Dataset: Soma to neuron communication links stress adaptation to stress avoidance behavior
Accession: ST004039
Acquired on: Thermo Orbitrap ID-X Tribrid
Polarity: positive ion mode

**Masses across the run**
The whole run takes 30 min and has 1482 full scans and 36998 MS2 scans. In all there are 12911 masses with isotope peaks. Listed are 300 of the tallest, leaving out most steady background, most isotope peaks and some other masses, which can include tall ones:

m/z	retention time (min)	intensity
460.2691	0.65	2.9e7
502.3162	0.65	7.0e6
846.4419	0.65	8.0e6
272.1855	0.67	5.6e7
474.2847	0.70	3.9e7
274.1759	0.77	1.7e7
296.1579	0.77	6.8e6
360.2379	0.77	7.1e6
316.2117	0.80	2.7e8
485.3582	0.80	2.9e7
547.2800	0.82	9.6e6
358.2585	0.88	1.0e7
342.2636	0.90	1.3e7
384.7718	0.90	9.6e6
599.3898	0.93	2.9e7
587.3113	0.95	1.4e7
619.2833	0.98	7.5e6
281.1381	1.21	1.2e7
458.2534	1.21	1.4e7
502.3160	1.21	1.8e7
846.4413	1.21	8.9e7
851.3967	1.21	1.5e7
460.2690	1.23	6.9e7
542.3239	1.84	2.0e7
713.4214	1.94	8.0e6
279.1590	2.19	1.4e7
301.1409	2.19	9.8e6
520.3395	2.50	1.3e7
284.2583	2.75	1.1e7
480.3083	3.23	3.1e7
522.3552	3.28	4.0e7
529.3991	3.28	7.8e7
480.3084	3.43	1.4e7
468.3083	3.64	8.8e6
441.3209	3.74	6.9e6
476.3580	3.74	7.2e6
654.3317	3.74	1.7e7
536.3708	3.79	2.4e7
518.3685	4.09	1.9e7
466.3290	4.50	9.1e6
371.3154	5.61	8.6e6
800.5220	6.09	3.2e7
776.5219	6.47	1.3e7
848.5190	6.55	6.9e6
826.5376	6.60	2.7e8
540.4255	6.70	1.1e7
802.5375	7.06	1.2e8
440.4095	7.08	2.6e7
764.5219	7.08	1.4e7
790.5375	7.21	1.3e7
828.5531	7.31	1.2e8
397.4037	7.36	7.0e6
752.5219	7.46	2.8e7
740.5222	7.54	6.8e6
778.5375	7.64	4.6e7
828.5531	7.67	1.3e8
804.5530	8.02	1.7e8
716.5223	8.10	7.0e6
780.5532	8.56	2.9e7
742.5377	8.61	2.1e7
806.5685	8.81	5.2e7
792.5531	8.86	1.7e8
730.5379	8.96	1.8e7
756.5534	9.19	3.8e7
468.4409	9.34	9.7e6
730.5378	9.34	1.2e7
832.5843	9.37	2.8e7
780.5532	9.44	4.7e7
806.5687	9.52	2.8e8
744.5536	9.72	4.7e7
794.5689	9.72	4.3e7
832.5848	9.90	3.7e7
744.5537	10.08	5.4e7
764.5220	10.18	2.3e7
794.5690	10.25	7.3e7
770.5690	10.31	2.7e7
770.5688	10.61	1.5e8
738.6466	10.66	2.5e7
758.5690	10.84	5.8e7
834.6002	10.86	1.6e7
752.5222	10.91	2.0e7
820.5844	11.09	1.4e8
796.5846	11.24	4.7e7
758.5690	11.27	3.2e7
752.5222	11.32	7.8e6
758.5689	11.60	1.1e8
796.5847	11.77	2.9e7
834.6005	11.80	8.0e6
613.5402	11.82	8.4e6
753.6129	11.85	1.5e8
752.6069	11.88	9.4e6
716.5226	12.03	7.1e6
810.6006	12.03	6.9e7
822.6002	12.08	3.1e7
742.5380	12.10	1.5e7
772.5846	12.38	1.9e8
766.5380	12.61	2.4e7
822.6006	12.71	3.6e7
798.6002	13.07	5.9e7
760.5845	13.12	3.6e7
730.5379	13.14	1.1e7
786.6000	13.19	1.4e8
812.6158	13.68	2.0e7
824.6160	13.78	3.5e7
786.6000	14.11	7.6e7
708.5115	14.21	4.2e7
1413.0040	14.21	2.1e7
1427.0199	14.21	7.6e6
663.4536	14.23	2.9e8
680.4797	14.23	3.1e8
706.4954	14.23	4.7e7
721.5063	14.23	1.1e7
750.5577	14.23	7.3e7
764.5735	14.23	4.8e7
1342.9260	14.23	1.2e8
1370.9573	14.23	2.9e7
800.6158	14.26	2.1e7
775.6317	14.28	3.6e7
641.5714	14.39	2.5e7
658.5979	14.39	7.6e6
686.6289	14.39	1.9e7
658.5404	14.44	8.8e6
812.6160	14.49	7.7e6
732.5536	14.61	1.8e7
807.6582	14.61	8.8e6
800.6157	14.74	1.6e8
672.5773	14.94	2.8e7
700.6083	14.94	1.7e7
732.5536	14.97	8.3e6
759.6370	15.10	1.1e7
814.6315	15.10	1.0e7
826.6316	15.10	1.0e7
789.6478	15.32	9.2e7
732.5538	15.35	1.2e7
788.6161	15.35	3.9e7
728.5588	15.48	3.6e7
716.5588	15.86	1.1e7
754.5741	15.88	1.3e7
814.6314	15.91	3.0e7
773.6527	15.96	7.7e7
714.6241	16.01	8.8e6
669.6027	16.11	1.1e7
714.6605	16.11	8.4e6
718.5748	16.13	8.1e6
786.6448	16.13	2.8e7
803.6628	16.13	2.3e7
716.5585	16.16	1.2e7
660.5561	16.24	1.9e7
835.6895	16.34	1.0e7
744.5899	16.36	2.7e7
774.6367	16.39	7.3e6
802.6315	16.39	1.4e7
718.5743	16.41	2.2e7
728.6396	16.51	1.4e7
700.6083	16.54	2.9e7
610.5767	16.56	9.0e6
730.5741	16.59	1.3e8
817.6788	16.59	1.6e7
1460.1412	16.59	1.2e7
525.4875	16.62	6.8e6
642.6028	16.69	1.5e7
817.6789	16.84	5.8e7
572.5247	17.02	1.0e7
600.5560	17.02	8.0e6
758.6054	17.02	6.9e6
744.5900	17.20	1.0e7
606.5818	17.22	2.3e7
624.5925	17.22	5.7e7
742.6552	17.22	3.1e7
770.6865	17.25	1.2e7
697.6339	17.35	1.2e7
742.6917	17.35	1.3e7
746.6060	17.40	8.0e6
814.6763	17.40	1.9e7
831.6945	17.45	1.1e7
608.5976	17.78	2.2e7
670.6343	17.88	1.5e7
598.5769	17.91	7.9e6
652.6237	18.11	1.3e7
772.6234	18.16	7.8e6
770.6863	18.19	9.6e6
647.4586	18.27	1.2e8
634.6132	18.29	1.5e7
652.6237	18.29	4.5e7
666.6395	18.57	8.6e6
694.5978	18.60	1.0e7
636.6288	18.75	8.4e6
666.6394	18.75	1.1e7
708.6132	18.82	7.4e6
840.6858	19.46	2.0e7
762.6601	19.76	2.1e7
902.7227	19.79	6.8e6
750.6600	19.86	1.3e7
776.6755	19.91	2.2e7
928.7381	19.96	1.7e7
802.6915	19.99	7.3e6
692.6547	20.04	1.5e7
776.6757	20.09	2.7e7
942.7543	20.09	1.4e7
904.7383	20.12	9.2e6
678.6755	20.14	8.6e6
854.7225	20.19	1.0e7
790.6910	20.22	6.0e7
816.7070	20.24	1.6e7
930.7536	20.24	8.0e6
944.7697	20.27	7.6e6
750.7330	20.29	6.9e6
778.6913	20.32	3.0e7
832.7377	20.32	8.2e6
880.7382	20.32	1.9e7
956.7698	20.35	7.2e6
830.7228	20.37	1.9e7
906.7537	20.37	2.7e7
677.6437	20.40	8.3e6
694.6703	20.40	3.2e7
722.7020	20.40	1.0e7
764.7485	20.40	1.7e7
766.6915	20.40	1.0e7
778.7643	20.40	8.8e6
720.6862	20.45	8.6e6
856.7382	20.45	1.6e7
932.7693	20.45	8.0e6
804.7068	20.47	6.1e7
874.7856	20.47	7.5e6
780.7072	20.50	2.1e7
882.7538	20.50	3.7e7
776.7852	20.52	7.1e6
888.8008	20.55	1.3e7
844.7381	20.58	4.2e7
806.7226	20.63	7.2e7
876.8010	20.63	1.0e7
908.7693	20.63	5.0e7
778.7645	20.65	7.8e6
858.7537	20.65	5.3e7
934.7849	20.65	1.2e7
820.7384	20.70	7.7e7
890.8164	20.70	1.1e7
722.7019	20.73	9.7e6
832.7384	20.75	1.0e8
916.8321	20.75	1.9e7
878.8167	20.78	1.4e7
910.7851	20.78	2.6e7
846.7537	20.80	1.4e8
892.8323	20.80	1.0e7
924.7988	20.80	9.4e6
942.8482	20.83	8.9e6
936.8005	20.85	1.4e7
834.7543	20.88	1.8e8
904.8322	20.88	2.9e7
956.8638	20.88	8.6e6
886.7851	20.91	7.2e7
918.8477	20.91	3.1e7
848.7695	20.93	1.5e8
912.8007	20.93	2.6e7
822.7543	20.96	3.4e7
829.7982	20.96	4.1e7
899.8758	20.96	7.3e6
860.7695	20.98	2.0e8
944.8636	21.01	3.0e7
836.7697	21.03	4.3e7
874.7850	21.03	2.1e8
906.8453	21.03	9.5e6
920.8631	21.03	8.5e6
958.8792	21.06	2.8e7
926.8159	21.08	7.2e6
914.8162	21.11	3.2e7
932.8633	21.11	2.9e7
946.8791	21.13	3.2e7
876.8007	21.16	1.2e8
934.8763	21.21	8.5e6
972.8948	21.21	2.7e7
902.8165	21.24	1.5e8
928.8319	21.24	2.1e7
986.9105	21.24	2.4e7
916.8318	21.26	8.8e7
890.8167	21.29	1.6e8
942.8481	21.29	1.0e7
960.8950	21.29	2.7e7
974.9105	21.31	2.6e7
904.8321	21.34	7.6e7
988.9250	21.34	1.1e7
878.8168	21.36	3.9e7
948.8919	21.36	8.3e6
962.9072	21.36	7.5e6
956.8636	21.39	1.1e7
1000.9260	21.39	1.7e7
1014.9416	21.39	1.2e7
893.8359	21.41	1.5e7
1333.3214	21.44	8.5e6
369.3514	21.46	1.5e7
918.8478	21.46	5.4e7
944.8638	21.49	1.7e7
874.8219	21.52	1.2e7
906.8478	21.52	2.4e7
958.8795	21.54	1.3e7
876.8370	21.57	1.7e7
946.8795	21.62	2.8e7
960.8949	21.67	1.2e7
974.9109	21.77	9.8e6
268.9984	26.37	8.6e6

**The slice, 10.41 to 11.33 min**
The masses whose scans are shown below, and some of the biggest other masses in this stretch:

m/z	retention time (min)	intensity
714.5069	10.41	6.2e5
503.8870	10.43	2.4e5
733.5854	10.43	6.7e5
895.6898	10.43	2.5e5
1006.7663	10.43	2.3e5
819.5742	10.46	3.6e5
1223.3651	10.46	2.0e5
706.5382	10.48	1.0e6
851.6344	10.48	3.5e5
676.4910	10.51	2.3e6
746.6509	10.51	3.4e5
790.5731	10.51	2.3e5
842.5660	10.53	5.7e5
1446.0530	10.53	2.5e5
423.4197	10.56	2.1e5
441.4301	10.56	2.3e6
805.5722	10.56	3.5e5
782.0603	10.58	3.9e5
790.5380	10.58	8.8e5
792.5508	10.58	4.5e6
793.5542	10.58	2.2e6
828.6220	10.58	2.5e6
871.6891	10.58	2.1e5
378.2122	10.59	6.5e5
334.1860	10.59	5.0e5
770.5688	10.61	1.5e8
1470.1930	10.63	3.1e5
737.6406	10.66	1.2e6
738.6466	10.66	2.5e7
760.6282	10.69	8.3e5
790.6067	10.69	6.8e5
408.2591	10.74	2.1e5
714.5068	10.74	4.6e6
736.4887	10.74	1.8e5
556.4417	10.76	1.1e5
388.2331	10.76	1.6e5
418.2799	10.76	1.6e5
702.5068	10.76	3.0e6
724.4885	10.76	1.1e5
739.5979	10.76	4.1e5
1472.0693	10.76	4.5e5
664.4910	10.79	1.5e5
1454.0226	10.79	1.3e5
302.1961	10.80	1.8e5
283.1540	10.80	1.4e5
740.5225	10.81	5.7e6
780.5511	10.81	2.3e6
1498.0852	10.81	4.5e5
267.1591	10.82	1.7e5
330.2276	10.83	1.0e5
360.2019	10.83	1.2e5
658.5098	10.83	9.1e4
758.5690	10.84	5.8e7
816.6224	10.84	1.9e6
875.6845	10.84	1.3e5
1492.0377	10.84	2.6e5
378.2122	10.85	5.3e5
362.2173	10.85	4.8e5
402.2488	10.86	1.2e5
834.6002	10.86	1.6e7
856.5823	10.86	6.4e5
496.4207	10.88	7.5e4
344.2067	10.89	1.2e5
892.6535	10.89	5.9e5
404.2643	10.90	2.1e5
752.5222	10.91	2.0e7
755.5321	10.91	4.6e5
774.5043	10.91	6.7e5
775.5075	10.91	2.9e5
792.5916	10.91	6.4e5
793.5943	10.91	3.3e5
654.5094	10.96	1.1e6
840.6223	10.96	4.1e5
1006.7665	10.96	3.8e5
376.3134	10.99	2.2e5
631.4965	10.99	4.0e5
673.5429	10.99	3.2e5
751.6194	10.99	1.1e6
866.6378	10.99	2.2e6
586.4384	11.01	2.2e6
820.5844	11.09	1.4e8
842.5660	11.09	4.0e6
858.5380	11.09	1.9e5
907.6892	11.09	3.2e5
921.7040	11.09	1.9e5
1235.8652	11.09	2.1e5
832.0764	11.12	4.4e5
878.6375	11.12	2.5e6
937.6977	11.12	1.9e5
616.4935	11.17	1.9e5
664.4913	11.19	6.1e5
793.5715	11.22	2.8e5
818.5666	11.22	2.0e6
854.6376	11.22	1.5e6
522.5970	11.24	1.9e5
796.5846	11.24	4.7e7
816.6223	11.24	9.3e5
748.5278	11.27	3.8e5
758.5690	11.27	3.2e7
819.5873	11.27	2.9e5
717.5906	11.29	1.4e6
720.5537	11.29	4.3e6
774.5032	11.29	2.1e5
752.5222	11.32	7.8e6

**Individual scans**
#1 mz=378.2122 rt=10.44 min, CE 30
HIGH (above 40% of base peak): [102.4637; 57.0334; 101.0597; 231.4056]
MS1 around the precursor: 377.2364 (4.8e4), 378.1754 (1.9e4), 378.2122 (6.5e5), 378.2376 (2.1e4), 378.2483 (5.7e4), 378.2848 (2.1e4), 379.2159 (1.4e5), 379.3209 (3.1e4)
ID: Ion formula probably C17H32NO8+. A better scan would help confirm this.
Fragment ions:
- m/z 101.0597 C5H9O2+
- m/z 57.0334 C3H5O+

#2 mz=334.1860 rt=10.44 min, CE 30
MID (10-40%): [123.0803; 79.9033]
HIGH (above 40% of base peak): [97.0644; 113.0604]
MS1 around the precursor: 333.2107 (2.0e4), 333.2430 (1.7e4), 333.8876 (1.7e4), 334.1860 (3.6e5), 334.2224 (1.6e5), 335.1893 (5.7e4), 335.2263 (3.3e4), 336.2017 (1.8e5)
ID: The ion is C15H28NO7+. A better scan would help confirm this.
Fragment ions:
- m/z 123.0803 C8H11O+
- m/z 113.0604 C6H9O2+
- m/z 97.0644 C6H9O+

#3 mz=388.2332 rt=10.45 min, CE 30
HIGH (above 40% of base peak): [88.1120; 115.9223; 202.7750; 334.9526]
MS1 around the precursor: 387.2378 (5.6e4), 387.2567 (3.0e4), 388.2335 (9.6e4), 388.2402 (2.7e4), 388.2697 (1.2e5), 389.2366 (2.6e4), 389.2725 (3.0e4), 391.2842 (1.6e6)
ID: Ion formula probably C19H34NO7+. Another ion of the same compound would help confirm this. Some main peaks are unassigned, so the spectrum may be mixed. The spectrum may be mixed.

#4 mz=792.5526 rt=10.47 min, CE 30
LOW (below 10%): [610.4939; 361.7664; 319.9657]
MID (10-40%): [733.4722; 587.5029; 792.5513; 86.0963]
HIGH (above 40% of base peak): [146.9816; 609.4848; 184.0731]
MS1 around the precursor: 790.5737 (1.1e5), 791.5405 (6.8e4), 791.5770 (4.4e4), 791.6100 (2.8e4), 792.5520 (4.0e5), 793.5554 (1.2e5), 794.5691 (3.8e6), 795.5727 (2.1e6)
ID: Ion formula probably C43H80NNaO8P+.
Fragment ions:
- m/z 792.5513 precursor
- m/z 587.5029 C38H67O4+
- m/z 146.9816 C2H5NaO4P+
- m/z 86.0963 C5H12N+

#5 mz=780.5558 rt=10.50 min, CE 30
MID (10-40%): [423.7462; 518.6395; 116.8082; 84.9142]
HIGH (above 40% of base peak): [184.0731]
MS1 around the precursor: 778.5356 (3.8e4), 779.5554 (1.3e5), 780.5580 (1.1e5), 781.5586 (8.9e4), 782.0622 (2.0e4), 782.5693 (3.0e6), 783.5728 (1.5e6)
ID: Probably PC 36:5, C44H78NO8P, as [M+H]+. A better scan would help confirm this.
Fragment ions:
- m/z 184.0731 C5H15NO4P+

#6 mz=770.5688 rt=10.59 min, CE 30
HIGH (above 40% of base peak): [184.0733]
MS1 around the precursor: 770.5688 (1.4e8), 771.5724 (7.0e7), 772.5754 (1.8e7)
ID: The ion is C43H81NO8P+. Likely class: Glycerophospholipids.
Fragment ions:
- m/z 184.0733 C5H15NO4P+

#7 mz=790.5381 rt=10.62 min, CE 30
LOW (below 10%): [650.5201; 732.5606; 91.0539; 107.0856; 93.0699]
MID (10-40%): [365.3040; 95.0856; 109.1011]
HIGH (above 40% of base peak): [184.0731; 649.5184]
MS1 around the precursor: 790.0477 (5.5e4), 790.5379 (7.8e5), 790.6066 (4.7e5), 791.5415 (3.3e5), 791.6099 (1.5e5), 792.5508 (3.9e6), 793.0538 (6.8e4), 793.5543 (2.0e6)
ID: The ion is C45H77NO8P+. Likely class: Glycerophospholipids.
Fragment ions:
- m/z 649.5184 C43H69O4+
- m/z 365.3040 C23H41O3+
- m/z 184.0731 C5H15NO4P+
- m/z 109.1011 C8H13+
- m/z 107.0856 C8H11+
- m/z 95.0856 C7H11+
- m/z 93.0699 C7H9+
- m/z 91.0539 C7H7+

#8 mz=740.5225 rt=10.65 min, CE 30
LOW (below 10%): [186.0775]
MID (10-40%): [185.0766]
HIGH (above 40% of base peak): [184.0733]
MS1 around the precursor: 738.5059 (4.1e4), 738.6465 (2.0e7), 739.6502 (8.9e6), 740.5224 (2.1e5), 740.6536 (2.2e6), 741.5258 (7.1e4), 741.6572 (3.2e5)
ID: Ion C41H75NO8P+, likely [M+H]+ of C41H74NO8P; structure open.
Fragment ions:
- m/z 184.0733 C5H15NO4P+

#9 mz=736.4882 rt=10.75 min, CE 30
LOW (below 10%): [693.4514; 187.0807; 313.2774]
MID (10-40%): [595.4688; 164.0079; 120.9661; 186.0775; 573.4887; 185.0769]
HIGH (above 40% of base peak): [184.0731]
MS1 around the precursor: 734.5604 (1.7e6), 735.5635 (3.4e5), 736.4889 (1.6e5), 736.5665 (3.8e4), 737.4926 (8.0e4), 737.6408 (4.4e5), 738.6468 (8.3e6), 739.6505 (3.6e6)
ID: The ion is C39H72NNaO8P+. Likely class: Glycerophospholipids.
Fragment ions:
- m/z 164.0079 C2H8NNaO4P+

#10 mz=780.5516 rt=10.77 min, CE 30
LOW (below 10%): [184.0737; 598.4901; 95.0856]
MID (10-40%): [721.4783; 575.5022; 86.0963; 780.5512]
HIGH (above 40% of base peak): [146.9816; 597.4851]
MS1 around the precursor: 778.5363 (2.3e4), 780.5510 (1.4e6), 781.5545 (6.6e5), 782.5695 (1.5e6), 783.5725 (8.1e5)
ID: Ion C42H80NNaO8P+, likely [M+Na]+ of C42H80NO8P; structure open. Likely class: Glycerophospholipids.
Fragment ions:
- m/z 780.5512 precursor
- m/z 721.4783 C39H71NaO8P+ (loss of C3H9N)
- m/z 575.5022 C37H67O4+
- m/z 146.9816 C2H5NaO4P+
- m/z 95.0856 C7H11+
- m/z 86.0963 C5H12N+

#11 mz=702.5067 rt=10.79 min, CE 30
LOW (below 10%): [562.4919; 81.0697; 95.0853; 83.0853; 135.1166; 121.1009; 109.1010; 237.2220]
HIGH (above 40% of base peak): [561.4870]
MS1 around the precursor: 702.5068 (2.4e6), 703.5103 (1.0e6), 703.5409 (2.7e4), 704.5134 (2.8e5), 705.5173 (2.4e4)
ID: [M+H]+ of PE 33:2, C38H72NO8P (rule-based lipid annotation). Sum composition; the individual chains are not resolved.
Fragment ions:
- m/z 561.4870 C36H65O4+
- m/z 135.1166 C10H15+
- m/z 121.1009 C9H13+
- m/z 109.1010 C8H13+
- m/z 95.0853 C7H11+
- m/z 83.0853 C6H11+
- m/z 81.0697 C6H9+

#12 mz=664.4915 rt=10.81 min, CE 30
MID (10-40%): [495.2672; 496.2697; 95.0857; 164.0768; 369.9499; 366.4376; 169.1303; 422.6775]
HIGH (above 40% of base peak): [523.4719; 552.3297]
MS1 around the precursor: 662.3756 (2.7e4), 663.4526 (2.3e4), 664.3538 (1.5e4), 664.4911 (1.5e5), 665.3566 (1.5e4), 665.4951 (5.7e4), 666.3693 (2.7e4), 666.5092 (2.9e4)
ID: Lipid: PE 30:0 (C35H70NO8P, [M+H]+). Only the total of carbons and double bonds is known.
Fragment ions:
- m/z 523.4719 C33H63O4+
- m/z 95.0857 C7H11+

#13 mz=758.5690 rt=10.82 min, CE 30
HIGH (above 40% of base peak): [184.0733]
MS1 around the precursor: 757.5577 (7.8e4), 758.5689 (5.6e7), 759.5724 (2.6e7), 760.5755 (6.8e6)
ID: [M+H]+ of PC 34:2, C42H80NO8P.
Fragment ions:
- m/z 184.0733 C5H15NO4P+

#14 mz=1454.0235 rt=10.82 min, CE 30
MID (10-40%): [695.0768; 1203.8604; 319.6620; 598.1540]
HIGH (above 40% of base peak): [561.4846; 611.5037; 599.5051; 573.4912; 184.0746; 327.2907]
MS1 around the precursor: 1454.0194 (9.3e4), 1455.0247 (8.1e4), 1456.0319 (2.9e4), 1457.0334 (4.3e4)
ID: Ion formula probably C78H148N2NaO16P2+. Another ion of the same compound would help confirm this. Some main peaks are unassigned, so the spectrum may be mixed.

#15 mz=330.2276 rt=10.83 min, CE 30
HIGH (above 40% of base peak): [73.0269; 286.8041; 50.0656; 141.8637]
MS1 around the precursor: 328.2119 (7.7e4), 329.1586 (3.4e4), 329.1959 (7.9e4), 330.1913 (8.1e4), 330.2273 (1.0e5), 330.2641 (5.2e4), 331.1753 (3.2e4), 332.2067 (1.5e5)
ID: Ion formula probably C17H32NO5+. A better scan would help confirm this. Some main peaks are unassigned, so the spectrum may be mixed. The spectrum may be mixed.

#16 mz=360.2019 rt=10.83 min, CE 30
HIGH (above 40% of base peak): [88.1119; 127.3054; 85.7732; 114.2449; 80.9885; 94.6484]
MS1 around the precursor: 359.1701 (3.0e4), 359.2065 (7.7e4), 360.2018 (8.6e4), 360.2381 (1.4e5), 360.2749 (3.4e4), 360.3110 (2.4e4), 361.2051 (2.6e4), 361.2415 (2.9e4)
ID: Ion formula probably C17H30NO7+. Another ion of the same compound would help confirm this. Some main peaks are unassigned, so the spectrum may be mixed. The spectrum may be mixed.

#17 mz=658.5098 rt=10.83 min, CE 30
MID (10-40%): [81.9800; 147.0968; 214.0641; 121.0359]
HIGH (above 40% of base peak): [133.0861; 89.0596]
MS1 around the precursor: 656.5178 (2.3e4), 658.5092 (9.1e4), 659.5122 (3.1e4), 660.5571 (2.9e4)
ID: Ion formula probably C33H72NO11+.
Fragment ions:
- m/z 133.0861 C6H13O3+
- m/z 89.0596 C4H9O2+

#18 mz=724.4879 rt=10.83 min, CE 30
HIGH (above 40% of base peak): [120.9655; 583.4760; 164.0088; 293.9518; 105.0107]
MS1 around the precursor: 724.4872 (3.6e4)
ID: Comes out with scan 11, and together they fit one molecule, C38H72NO8P, as [M+H]+ there and [M+Na]+ here. So this ion is probably C38H72NNaO8P+.

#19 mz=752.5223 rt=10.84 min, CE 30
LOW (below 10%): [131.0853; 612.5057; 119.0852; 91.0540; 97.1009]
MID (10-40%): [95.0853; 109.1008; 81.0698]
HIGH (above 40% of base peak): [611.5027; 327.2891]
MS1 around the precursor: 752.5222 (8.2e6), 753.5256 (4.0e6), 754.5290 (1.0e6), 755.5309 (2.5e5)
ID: Lipid: PE 37:5 (C42H74NO8P, [M+H]+).
Fragment ions:
- m/z 611.5027 C40H67O4+
- m/z 327.2891 C20H39O3+
- m/z 131.0853 C10H11+
- m/z 119.0852 C9H11+
- m/z 109.1008 C8H13+
- m/z 97.1009 C7H13+
- m/z 95.0853 C7H11+
- m/z 91.0540 C7H7+
- m/z 81.0698 C6H9+

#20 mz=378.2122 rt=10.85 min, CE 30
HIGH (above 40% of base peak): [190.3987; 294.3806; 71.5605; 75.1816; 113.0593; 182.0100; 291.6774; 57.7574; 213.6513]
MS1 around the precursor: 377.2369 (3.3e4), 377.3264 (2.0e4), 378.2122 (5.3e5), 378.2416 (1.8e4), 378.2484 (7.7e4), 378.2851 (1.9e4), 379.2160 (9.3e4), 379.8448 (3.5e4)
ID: The ion is C17H32NO8+. A better scan would help confirm this. Some main peaks are unassigned, so the spectrum may be mixed.

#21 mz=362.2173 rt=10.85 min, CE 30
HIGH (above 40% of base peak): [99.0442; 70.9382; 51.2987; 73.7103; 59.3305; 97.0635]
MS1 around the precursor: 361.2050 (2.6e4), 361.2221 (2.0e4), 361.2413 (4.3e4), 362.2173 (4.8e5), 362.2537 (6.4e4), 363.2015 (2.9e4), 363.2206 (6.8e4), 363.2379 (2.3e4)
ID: The ion is C17H32NO7+. A better scan would help confirm this. Some main peaks are unassigned, so the spectrum may be mixed.

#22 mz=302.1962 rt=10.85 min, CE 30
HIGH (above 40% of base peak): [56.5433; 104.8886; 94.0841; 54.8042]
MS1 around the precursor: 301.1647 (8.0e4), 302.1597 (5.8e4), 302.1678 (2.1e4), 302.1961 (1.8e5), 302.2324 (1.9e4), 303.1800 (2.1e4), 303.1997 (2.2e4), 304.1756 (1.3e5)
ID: Ion formula probably C15H28NO5+. A better scan would help confirm this. Some main peaks are unassigned, so the spectrum may be mixed.

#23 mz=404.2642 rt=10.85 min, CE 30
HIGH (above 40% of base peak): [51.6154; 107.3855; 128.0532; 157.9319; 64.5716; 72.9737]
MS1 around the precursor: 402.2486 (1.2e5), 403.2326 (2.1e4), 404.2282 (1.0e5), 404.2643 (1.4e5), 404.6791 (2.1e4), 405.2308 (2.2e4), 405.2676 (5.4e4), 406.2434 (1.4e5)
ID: Ion formula probably C20H38NO7+. A better scan would help confirm this. Some main peaks are unassigned, so the spectrum may be mixed.

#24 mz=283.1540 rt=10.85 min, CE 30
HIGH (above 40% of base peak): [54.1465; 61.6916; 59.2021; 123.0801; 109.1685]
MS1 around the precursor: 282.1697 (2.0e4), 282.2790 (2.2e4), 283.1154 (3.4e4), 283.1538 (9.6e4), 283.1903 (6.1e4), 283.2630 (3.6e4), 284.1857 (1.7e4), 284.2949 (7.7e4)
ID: Ion formula probably C15H23O5+. A better scan would help confirm this. Some main peaks are unassigned, so the spectrum may be mixed. The spectrum may be mixed.

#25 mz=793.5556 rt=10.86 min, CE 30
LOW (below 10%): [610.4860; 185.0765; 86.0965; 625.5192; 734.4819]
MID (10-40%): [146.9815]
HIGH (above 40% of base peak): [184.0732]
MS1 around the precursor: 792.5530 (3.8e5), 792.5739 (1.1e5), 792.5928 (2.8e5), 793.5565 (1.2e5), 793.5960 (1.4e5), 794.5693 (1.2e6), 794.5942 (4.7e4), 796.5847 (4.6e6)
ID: Ion formula probably C45H79NO8P+. The spectrum may be mixed.

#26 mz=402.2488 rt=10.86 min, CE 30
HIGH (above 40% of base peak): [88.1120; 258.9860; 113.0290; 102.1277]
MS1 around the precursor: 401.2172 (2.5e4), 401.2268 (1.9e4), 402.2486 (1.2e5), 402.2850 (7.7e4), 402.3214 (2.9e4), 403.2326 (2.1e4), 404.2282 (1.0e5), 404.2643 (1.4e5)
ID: Ion formula probably C20H36NO7+. A better scan would help confirm this.
Fragment ions:
- m/z 102.1277 C6H16N+
- m/z 88.1120 C5H14N+

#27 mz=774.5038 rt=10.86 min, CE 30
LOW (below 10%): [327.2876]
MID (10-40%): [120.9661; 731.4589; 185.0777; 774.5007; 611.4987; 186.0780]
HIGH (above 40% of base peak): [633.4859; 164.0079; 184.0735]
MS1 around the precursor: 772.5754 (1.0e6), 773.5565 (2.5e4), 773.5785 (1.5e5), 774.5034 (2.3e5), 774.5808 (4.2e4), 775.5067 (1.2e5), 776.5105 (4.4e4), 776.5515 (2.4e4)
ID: Appears at about the same time as scan 19, and the two masses fit one molecule, C42H74NO8P, as [M+H]+ there and [M+Na]+ here. So this ion is probably C42H74NNaO8P+.
Fragment ions:
- m/z 774.5007 precursor
- m/z 731.4589 C40H69NaO8P+ (loss of C2H5N)
- m/z 164.0079 C2H8NNaO4P+

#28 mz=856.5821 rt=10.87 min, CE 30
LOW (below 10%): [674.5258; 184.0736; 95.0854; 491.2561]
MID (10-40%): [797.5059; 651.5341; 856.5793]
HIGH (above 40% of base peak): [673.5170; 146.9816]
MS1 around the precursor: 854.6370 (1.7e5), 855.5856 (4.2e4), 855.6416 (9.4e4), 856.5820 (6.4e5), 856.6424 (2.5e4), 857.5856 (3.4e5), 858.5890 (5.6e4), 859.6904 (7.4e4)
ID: Ion C48H84NNaO8P+, likely [M+Na]+ of C48H84NO8P; structure open. Likely class: Glycerophospholipids.
Fragment ions:
- m/z 856.5793 precursor
- m/z 797.5059 C45H75NaO8P+ (loss of C3H9N)
- m/z 651.5341 C43H71O4+
- m/z 491.2561 C27H40O6P+
- m/z 146.9816 C2H5NaO4P+
- m/z 95.0854 C7H11+

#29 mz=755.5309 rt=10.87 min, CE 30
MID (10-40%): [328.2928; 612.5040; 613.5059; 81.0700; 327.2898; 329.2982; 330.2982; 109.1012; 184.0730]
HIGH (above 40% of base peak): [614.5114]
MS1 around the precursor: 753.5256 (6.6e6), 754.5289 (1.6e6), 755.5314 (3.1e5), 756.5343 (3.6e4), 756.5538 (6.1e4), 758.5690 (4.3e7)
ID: Precursor loses C2H8NO4P to 614.5114. Small ions: 109.1012 C8H13+, 81.0700 C6H9+.

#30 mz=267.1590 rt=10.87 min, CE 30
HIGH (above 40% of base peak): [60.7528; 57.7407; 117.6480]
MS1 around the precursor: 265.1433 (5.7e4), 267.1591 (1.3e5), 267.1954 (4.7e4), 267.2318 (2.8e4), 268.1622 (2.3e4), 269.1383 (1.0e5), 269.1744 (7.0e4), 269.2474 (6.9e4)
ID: The ion is C15H23O4+. A better scan would help confirm this. Some main peaks are unassigned, so the spectrum may be mixed.

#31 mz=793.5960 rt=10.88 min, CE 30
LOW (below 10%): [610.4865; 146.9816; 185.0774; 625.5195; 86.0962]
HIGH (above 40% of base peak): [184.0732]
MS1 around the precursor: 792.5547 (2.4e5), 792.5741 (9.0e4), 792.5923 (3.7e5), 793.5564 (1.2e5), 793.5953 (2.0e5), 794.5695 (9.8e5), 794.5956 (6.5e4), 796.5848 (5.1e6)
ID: Tentatively the lipid PC O-38:6 (C46H82NO7P, [M+H]+). What was isolated is the M+1 isotope of that ion.

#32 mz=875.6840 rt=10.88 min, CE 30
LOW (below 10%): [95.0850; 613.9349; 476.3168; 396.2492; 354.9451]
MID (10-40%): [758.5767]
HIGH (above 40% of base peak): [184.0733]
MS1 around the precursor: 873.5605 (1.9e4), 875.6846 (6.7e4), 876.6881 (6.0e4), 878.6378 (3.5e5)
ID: Probably PC 40:2;O, C48H92NO9P, as [M+NH4]+.
Fragment ions:
- m/z 396.2492 C18H39NO6P+
- m/z 184.0733 C5H15NO4P+
- m/z 95.0850 C7H11+

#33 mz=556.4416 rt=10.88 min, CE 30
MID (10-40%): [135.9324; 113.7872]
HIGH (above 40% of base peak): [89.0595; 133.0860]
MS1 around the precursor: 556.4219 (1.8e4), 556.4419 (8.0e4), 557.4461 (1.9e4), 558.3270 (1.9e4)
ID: Ion formula probably C28H62NO9+. Likely class: Organooxygen compounds.
Candidates for C28H58O9 [M+NH4]+, with the chance of each:
- Octaethylene glycol monododecyl ether, CCCCCCCCCCCCOCCOCCOCCOCCOCCOCCOCCOCCO, p=30%
- something else, p=70%
Fragment ions:
- m/z 133.0860 C6H13O3+
- m/z 89.0595 C4H9O2+

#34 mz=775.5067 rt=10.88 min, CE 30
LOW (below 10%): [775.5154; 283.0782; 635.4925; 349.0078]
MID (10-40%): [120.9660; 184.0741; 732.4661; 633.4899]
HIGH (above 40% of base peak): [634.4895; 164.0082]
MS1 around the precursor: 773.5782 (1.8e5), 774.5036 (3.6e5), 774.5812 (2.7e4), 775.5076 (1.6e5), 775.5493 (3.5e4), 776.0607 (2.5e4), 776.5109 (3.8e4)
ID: Ion formula probably C42H74NNaO8P+. What was isolated is the M+1 isotope of that ion.

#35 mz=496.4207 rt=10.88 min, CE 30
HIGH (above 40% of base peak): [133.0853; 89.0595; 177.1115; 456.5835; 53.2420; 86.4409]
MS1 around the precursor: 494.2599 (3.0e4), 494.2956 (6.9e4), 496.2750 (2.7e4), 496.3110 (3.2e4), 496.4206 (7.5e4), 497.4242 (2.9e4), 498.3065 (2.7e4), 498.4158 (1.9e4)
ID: [M+NH4]+ of C26H54O7; a weak lead is 3,6,9,12,15,18-Hexaoxadotriacontan-1-ol, CCCCCCCCCCCCCCOCCOCCOCCOCCOCCOCCO or something close to it.
Candidates for C26H54O7 [M+NH4]+, with the chance of each:
- 3,6,9,12,15,18-Hexaoxadotriacontan-1-ol, CCCCCCCCCCCCCCOCCOCCOCCOCCOCCOCCO, p=28%
- something else, p=72%

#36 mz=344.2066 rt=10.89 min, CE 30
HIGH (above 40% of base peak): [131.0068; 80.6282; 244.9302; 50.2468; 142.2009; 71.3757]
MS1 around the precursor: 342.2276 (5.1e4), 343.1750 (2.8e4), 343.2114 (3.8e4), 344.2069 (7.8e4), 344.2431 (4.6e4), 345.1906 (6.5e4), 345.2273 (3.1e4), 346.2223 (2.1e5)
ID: Ion formula probably C17H30NO6+. Another ion of the same compound would help confirm this. Some main peaks are unassigned, so the spectrum may be mixed.

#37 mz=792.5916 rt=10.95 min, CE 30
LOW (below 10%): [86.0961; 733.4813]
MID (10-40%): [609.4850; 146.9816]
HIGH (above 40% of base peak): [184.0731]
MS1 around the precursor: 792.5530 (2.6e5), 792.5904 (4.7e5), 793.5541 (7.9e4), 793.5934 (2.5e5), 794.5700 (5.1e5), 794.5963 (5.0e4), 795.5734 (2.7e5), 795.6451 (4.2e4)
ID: [M+H]+ of PC O-38:6, C46H82NO7P.
Fragment ions:
- m/z 184.0731 C5H15NO4P+
- m/z 86.0961 C5H12N+

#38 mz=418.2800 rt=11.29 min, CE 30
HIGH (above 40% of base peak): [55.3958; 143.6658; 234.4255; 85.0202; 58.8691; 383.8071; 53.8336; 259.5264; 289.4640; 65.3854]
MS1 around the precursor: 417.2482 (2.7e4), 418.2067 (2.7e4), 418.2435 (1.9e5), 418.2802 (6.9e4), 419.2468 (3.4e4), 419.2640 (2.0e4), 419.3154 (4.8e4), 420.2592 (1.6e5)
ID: Ion formula probably C21H40NO7+. Another ion of the same compound would help confirm this. Some main peaks are unassigned, so the spectrum may be mixed. The spectrum may be mixed.

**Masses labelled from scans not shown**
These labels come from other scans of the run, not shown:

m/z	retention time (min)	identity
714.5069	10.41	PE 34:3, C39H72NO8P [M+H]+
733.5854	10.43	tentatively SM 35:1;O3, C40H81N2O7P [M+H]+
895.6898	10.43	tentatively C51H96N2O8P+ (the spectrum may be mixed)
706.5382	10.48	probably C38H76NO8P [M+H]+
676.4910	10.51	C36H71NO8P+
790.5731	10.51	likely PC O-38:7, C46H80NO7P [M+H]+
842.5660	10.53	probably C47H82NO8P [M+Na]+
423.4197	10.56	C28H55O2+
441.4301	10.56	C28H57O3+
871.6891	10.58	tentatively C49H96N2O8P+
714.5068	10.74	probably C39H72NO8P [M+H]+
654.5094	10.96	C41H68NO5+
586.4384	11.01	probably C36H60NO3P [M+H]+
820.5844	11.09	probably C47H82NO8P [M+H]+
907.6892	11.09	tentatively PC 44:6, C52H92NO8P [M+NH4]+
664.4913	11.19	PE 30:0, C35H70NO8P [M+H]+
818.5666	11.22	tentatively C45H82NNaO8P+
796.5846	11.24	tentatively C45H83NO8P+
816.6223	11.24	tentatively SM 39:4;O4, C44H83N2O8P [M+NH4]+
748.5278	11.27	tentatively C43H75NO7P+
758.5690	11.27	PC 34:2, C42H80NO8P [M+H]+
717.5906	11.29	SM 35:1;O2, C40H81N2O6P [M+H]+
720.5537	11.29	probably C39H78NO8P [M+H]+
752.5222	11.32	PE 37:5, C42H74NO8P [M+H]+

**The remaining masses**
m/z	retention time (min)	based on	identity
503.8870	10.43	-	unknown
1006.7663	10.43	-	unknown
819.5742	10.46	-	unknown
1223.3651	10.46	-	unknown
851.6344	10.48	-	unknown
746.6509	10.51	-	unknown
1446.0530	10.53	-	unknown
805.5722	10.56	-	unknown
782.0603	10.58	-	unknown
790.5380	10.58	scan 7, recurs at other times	C45H77NO8P+ (perhaps background, or a peak's tail)
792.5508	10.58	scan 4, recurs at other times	tentatively C43H80NNaO8P+ (perhaps background, or a peak's tail)
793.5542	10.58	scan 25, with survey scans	probably an isotope peak of 792.5508
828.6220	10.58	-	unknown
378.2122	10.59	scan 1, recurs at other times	tentatively C17H32NO8+ (perhaps background, or a peak's tail)
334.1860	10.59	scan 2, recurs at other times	probably C15H28NO7+ (perhaps background, or a peak's tail)
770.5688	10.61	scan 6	C43H81NO8P+
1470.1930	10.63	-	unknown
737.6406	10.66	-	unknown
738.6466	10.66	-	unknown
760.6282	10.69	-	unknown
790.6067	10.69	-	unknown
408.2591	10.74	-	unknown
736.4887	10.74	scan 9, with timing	probably [M+Na]+ of the molecule that gives 714.5068 (C39H72NO8P)
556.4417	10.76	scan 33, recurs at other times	tentatively C28H62NO9+ (perhaps background, or a peak's tail)
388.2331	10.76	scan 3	tentatively C19H34NO7+ (the spectrum may be mixed)
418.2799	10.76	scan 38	tentatively C21H40NO7+ (the spectrum may be mixed)
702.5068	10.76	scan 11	PE 33:2, C38H72NO8P [M+H]+
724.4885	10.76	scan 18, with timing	probably [M+Na]+ of the molecule that gives 702.5068 (PE 33:2)
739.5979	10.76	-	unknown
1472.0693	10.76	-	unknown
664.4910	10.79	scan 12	PE 30:0, C35H70NO8P [M+H]+
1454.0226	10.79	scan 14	tentatively C78H148N2NaO16P2+ (the spectrum may be mixed)
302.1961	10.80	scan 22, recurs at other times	tentatively C15H28NO5+ (the spectrum may be mixed) (perhaps background, or a peak's tail)
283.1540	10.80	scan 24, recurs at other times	tentatively C15H23O5+ (the spectrum may be mixed) (perhaps background, or a peak's tail)
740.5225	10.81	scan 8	probably C41H74NO8P [M+H]+
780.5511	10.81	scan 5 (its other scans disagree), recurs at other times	likely PC 36:5, C44H78NO8P [M+H]+ (perhaps background, or a peak's tail)
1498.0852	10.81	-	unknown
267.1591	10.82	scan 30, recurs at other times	probably C15H23O4+ (the spectrum may be mixed) (perhaps background, or a peak's tail)
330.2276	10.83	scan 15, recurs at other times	tentatively C17H32NO5+ (the spectrum may be mixed) (perhaps background, or a peak's tail)
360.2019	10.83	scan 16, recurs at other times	tentatively C17H30NO7+ (the spectrum may be mixed) (perhaps background, or a peak's tail)
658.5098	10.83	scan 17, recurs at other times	tentatively C33H72NO11+ (perhaps background, or a peak's tail)
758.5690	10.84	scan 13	PC 34:2, C42H80NO8P [M+H]+
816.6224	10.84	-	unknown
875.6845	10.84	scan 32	likely PC 40:2;O, C48H92NO9P [M+NH4]+
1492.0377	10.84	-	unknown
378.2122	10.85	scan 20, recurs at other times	probably C17H32NO8+ (the spectrum may be mixed) (perhaps background, or a peak's tail)
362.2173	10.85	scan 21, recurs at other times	probably C17H32NO7+ (the spectrum may be mixed) (perhaps background, or a peak's tail)
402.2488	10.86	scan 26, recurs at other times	tentatively C20H36NO7+ (perhaps background, or a peak's tail)
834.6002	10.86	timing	probably [M+H]+ of the molecule that gives 856.5823 (C48H84NO8P)
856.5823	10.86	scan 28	probably C48H84NO8P [M+Na]+
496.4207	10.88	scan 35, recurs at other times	tentatively 3,6,9,12,15,18-Hexaoxadotriacontan-1-ol or an isomer, C26H54O7 [M+NH4]+, usually a lab contaminant (perhaps background, or a peak's tail)
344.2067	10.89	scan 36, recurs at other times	tentatively C17H30NO6+ (the spectrum may be mixed) (perhaps background, or a peak's tail)
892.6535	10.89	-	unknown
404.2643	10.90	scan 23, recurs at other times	tentatively C20H38NO7+ (the spectrum may be mixed) (perhaps background, or a peak's tail)
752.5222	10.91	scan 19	PE 37:5, C42H74NO8P [M+H]+
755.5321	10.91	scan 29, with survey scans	probably an isotope peak of 752.5222
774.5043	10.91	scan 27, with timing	probably [M+Na]+ of the molecule that gives 752.5222 (PE 37:5)
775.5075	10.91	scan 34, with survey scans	probably an isotope peak of 774.5043
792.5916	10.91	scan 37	PC O-38:6, C46H82NO7P [M+H]+
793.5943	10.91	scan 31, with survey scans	probably an isotope peak of 792.5916
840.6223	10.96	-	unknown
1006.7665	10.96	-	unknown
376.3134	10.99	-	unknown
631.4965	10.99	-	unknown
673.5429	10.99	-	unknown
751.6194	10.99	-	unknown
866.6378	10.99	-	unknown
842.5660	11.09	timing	probably [M+Na]+ of the molecule that gives 820.5844 (C47H82NO8P)
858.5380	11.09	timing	probably [M+K]+ of the molecule that gives 820.5844 (C47H82NO8P)
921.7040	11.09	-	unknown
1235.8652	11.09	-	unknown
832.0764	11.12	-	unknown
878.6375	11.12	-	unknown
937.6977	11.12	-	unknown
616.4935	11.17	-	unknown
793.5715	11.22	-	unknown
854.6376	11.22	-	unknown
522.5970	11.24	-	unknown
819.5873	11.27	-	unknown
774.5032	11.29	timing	probably [M+Na]+ of the molecule that gives 752.5222 (PE 37:5)

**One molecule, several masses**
- At 10.74 min, 2 masses probably come from one molecule, C39H72NO8P: 714.5068 [M+H]+ and 736.4887 [M+Na]+.
- At 10.76 min, 2 masses probably come from one molecule, PE 33:2 (C38H72NO8P): 702.5068 [M+H]+ and 724.4885 [M+Na]+.
- At 10.86 min, 2 masses probably come from one molecule, C48H84NO8P: 856.5823 [M+Na]+ and 834.6002 [M+H]+.
- At 10.91 min, 2 masses probably come from one molecule, PE 37:5 (C42H74NO8P): 752.5222 [M+H]+ and 774.5043 [M+Na]+.
- At 11.09 min, 3 masses probably come from one molecule, C47H82NO8P: 820.5844 [M+H]+, 842.5660 [M+Na]+ and 858.5380 [M+K]+.
- At 11.32 min, 2 masses probably come from one molecule, PE 37:5 (C42H74NO8P): 752.5222 [M+H]+ and 774.5032 [M+Na]+.